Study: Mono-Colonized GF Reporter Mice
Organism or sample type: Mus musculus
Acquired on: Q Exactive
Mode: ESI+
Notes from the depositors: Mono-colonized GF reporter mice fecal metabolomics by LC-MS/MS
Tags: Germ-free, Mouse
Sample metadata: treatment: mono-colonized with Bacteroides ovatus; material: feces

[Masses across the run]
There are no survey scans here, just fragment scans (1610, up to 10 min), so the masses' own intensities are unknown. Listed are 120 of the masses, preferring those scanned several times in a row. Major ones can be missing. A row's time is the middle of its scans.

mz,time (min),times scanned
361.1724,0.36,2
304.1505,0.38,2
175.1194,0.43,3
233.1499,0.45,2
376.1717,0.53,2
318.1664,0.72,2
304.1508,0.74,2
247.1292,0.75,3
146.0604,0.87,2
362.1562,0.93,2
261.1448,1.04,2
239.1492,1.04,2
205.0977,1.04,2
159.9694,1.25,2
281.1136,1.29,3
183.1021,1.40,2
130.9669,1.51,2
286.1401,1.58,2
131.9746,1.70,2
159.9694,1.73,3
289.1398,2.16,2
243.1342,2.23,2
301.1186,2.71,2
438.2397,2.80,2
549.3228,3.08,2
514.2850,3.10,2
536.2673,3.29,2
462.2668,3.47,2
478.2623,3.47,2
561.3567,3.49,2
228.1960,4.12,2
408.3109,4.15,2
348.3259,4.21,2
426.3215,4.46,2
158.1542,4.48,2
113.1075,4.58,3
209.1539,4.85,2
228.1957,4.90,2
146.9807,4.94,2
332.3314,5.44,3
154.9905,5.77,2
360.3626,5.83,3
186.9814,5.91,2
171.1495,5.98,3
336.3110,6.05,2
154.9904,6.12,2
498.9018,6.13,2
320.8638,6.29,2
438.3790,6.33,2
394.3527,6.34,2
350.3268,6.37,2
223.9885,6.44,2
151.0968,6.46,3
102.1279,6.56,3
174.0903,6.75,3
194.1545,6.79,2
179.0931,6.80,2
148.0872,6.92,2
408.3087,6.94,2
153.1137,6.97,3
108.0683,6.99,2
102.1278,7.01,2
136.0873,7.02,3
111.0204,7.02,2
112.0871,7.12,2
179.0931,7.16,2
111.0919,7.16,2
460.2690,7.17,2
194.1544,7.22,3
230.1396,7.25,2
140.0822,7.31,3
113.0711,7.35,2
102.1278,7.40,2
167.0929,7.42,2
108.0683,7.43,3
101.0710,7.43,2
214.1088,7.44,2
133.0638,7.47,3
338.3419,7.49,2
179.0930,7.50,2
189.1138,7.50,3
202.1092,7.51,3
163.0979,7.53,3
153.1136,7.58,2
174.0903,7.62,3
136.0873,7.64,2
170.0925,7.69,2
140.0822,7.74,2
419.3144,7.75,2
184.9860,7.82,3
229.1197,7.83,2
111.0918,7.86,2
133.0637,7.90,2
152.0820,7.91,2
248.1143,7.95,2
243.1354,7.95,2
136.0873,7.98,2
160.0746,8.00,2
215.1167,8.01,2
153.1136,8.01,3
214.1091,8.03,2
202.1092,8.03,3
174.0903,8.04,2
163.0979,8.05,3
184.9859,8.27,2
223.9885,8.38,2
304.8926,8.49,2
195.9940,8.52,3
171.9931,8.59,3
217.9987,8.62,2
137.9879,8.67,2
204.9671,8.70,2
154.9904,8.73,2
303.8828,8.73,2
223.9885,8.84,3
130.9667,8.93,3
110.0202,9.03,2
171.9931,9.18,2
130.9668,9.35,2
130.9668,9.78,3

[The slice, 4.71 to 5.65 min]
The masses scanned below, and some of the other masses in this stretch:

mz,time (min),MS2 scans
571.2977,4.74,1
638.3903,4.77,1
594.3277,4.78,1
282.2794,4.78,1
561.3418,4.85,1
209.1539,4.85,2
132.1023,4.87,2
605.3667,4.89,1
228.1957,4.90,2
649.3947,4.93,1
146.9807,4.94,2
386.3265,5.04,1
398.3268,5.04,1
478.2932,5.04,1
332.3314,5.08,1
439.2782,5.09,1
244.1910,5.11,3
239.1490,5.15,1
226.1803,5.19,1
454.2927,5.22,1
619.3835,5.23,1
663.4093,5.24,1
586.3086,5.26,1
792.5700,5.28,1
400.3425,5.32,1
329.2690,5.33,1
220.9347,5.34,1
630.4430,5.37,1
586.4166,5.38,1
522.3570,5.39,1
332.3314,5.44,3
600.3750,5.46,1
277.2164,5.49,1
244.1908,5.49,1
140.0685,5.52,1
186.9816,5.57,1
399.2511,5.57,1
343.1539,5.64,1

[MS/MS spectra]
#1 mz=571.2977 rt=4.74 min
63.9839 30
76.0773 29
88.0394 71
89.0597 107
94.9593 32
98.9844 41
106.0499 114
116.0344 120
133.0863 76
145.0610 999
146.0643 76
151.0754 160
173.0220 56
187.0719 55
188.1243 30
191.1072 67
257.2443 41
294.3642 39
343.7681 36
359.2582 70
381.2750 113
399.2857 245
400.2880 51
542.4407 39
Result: Ion formula probably C24H48N2O11P+. Estimated probability 0.66. Class: Carboxylic acids and derivatives.
Annotated peaks:
- 88.0394 C3H6NO2+
- 89.0597 C4H9O2+
- 98.9844 H4O4P+
- 106.0499 C3H8NO3+
- 116.0344 C4H6NO3+
- 133.0863 C6H13O3+
- 145.0610 C5H9N2O3+
- 151.0754 C9H11O2+
- 173.0220 C3H10O6P+
- 187.0719 C7H11N2O4+
- 191.1072 C12H15O2+
- 359.2582 C23H35O3+
- 381.2750 C21H37N2O4+
- 399.2857 C21H39N2O5+

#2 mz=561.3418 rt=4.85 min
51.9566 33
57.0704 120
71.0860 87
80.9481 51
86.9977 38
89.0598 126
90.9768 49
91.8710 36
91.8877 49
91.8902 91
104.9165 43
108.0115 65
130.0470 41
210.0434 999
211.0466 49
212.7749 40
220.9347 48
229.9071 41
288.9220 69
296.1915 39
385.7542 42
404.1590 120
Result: Small ions: 89.0598 C4H9O2+, 71.0860 C5H11+, 57.0704 C4H9+. Formula: undetermined. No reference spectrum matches.

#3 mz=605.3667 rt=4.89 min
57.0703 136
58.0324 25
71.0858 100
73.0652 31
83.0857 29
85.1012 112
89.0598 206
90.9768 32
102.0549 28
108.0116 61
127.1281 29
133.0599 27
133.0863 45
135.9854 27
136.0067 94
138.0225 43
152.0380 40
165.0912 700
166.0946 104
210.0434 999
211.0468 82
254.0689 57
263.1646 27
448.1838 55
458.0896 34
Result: Small ions: 89.0598 C4H9O2+, 85.1012 C6H13+, 71.0858 C5H11+, 57.0703 C4H9+. Tentative formulas, best first: C30H57N2O6S2+, score 0.31. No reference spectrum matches.

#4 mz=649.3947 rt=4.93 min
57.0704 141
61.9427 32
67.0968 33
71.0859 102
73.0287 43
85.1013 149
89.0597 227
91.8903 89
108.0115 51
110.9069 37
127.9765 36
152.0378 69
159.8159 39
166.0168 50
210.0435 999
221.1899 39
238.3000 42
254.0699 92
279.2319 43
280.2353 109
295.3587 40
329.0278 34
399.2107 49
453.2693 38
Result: Small ions: 89.0597 C4H9O2+, 85.1013 C6H13+, 71.0859 C5H11+, 57.0704 C4H9+. Formula: undetermined. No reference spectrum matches.

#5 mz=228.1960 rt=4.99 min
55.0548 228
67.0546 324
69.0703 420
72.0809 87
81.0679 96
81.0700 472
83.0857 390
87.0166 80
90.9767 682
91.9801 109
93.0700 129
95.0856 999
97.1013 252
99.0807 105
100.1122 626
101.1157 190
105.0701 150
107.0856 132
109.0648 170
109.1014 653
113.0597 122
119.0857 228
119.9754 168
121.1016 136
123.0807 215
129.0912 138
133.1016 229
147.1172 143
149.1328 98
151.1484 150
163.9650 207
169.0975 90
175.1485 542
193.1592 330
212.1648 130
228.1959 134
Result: The ion is C13H26NO2+. Estimated probability 0.91.
Annotated peaks:
- 55.0548 C4H7+
- 67.0546 C5H7+
- 69.0703 C5H9+
- 72.0809 C4H10N+
- 81.0700 C6H9+
- 83.0857 C6H11+
- 93.0700 C7H9+
- 95.0856 C7H11+
- 97.1013 C7H13+
- 99.0807 C6H11O+
- 100.1122 C6H14N+
- 105.0701 C8H9+
- 107.0856 C8H11+
- 109.0648 C7H9O+
- 109.1014 C8H13+
- 113.0597 C6H9O2+
- 119.0857 C9H11+
- 121.1016 C9H13+
- 123.0807 C8H11O+
- 129.0912 C7H13O2+
- 133.1016 C10H13+
- 147.1172 C11H15+
- 149.1328 C11H17+
- 151.1484 C11H19+
- 175.1485 C13H19+
- 193.1592 C13H21O+
- 212.1648 C12H22NO2+
- 228.1959 precursor
Ranked candidates for C13H25NO2 [M+H]+:
- 13-aminotridec-8-enoic acid, NCCCCC=CCCCCCCC(=O)O: 0.16
- other: 0.84

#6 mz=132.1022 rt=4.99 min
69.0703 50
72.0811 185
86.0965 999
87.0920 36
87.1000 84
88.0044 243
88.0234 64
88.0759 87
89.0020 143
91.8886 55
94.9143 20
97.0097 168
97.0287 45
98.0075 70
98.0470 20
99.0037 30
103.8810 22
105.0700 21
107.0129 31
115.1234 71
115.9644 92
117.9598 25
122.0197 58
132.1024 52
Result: C6H14NO2+; most likely C6H13NO2 as [M+H]+. No structure assigned. Estimated probability 0.96.
Annotated peaks:
- 69.0703 C5H9+
- 72.0811 C4H10N+
- 86.0965 C5H12N+
- 88.0759 C4H10NO+
- 132.1024 precursor
Ranked candidates for C6H13NO2 [M+H]+:
- Leucine, CC(C)CC(N)C(=O)O: 0.13
- Isoleucine, CCC(C)C(N)C(=O)O: 0.06
- Norleucine, CCCCC(N)C(=O)O: 0.04
- other: 0.77

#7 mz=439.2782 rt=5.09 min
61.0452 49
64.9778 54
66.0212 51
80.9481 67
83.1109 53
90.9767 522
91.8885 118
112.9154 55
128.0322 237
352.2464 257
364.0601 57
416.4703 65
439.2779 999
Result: The ion is C21H40N2NaO6+. A better scan would help confirm this.

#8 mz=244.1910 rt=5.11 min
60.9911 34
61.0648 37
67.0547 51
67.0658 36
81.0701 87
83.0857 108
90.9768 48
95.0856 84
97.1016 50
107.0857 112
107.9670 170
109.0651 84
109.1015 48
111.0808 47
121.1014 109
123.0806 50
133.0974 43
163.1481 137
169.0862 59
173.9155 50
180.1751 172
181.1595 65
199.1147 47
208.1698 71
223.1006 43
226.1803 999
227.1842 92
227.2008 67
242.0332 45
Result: C13H26NO3+; most likely C13H25NO3 as [M+H]+. No structure assigned. Estimated probability 0.94.
Annotated peaks:
- 67.0547 C5H7+
- 81.0701 C6H9+
- 83.0857 C6H11+
- 95.0856 C7H11+
- 97.1016 C7H13+
- 107.0857 C8H11+
- 109.0651 C7H9O+
- 109.1015 C8H13+
- 111.0808 C7H11O+
- 121.1014 C9H13+
- 123.0806 C8H11O+
- 163.1481 C12H19+
- 180.1751 C12H22N+
- 181.1595 C12H21O+
- 208.1698 C13H22NO+
- 226.1803 C13H24NO2+
Ranked candidates for C13H25NO3 [M+H]+:
- 13-amino-13-oxotridecanoic acid, NC(=O)CCCCCCCCCCCC(=O)O (in silico): 0.13
- N-Undecanoylglycine, CCCCCCCCCCC(=O)NCC(=O)O: 0.05
- other: 0.82

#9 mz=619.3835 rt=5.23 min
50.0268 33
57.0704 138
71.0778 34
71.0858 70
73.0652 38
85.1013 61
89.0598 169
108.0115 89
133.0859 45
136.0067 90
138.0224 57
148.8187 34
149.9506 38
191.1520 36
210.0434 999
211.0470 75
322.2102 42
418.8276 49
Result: Small ions: 89.0598 C4H9O2+, 85.1013 C6H13+, 71.0858 C5H11+, 57.0704 C4H9+. Formula: undetermined. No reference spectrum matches.

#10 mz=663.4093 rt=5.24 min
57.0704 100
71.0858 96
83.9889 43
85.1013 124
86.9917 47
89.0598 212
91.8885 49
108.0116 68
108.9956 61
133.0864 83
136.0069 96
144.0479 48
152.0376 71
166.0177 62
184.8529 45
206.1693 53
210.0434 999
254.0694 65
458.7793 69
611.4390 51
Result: Small ions: 133.0864 C6H13O3+, 89.0598 C4H9O2+, 85.1013 C6H13+, 71.0858 C5H11+, 57.0704 C4H9+. Formula: undetermined. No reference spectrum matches.

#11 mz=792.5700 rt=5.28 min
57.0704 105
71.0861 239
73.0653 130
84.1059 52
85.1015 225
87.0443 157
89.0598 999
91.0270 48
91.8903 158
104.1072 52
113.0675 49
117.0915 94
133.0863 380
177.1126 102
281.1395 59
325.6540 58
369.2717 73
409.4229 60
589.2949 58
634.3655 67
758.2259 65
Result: Tentatively CCCCCCCCCCOCCOCCOCCOCCOCCOCCOCCOCCOCCOCCOCCOCCOCCOCCO or a related isomer (C38H78O15, [M+NH4]+). Estimated probability 0.68.
Annotated peaks:
- 57.0704 C4H9+
- 71.0861 C5H11+
- 73.0653 C4H9O+
- 85.1015 C6H13+
- 87.0443 C4H7O2+
- 89.0598 C4H9O2+
- 117.0915 C6H13O2+
- 133.0863 C6H13O3+
- 177.1126 C8H17O4+
- 281.1395 C15H21O5+

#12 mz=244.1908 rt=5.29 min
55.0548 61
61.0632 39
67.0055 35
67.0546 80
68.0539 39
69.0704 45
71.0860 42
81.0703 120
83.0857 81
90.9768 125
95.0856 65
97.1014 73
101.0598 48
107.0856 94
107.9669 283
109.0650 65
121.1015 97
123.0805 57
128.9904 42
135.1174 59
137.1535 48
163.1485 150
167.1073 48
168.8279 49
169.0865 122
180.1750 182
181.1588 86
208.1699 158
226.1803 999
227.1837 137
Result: C13H26NO3+; most likely C13H25NO3 as [M+H]+. No structure assigned. Estimated probability 0.95.
Annotated peaks:
- 55.0548 C4H7+
- 67.0546 C5H7+
- 69.0704 C5H9+
- 71.0860 C5H11+
- 81.0703 C6H9+
- 83.0857 C6H11+
- 95.0856 C7H11+
- 97.1014 C7H13+
- 101.0598 C5H9O2+
- 107.0856 C8H11+
- 109.0650 C7H9O+
- 121.1015 C9H13+
- 123.0805 C8H11O+
- 135.1174 C10H15+
- 163.1485 C12H19+
- 167.1073 C10H15O2+
- 180.1750 C12H22N+
- 181.1588 C12H21O+
- 208.1699 C13H22NO+
- 226.1803 C13H24NO2+
Ranked candidates for C13H25NO3 [M+H]+:
- 13-amino-13-oxotridecanoic acid, NC(=O)CCCCCCCCCCCC(=O)O (in silico): 0.13
- N-Undecanoylglycine, CCCCCCCCCCC(=O)NCC(=O)O: 0.05
- other: 0.82

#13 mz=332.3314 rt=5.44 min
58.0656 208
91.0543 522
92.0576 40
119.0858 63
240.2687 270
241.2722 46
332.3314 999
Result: The ion is C23H42N+. Estimated probability 1.00. Class: Benzene and substituted derivatives.
Annotated peaks:
- 58.0656 C3H8N+
- 91.0543 C7H7+
- 119.0858 C9H11+
- 240.2687 C16H34N+
- 332.3314 precursor

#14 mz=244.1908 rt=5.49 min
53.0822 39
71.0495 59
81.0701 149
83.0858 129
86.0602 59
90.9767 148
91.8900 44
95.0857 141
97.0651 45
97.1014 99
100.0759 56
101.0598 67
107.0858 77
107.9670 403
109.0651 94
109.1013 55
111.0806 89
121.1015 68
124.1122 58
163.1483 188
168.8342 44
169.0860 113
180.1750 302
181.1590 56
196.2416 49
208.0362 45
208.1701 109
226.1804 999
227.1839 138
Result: C13H26NO3+; most likely C13H25NO3 as [M+H]+. No structure assigned. Estimated probability 0.95.
Annotated peaks:
- 71.0495 C4H7O+
- 81.0701 C6H9+
- 83.0858 C6H11+
- 86.0602 C4H8NO+
- 95.0857 C7H11+
- 97.0651 C6H9O+
- 97.1014 C7H13+
- 100.0759 C5H10NO+
- 101.0598 C5H9O2+
- 107.0858 C8H11+
- 109.0651 C7H9O+
- 109.1013 C8H13+
- 111.0806 C7H11O+
- 121.1015 C9H13+
- 124.1122 C8H14N+
- 163.1483 C12H19+
- 180.1750 C12H22N+
- 181.1590 C12H21O+
- 208.1701 C13H22NO+
- 226.1804 C13H24NO2+
Ranked candidates for C13H25NO3 [M+H]+:
- 13-amino-13-oxotridecanoic acid, NC(=O)CCCCCCCCCCCC(=O)O (in silico): 0.13
- N-Undecanoylglycine, CCCCCCCCCCC(=O)NCC(=O)O: 0.05
- other: 0.82

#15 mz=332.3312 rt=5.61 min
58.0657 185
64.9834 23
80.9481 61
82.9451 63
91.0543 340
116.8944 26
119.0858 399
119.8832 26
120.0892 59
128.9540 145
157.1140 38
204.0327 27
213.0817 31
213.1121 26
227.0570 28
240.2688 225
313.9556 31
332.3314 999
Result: The ion is C23H42N+. Estimated probability 1.00.
Annotated peaks:
- 58.0657 C3H8N+
- 91.0543 C7H7+
- 119.0858 C9H11+
- 240.2688 C16H34N+
- 332.3314 precursor

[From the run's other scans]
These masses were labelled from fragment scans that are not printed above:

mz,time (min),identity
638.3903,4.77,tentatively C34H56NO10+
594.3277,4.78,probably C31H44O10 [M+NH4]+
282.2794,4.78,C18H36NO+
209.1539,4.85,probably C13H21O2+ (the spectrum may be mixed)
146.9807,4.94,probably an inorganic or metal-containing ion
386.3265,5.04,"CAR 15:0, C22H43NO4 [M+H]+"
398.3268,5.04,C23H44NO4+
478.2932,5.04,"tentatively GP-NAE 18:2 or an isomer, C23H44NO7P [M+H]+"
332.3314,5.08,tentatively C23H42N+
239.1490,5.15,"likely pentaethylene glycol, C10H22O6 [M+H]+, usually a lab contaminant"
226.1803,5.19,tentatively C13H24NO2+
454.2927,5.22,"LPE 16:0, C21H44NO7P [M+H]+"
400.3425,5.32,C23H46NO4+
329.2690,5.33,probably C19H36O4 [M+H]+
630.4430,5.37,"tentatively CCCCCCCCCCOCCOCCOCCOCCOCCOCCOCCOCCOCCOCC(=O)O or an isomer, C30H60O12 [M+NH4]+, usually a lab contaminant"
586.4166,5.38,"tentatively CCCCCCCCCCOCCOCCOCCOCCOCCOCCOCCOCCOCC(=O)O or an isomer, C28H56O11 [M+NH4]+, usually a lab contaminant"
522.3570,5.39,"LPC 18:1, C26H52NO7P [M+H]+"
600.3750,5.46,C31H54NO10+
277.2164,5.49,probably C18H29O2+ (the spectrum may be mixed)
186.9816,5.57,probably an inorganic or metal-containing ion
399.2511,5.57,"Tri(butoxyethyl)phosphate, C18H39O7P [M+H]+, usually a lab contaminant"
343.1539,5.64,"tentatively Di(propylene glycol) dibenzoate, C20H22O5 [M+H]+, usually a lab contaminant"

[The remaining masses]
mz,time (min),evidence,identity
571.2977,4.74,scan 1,tentatively C24H48N2O11P+
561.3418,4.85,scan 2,no label
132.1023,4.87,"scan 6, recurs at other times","probably C6H13NO2 [M+H]+ (perhaps background, or a peak's tail)"
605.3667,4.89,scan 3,no label
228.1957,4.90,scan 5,C13H26NO2+
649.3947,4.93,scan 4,no label
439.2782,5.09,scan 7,probably C21H40N2NaO6+
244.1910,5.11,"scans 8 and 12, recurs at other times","probably C13H25NO3 [M+H]+ (perhaps background, or a peak's tail)"
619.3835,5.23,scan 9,no label
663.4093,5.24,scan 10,no label
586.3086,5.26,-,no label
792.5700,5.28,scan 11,"tentatively CCCCCCCCCCOCCOCCOCCOCCOCCOCCOCCOCCOCCOCCOCCOCCOCCOCCO or an isomer, C38H78O15 [M+NH4]+, usually a lab contaminant"
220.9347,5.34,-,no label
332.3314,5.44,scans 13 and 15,C23H42N+
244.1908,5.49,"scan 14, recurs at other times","probably C13H25NO3 [M+H]+ (perhaps background, or a peak's tail)"
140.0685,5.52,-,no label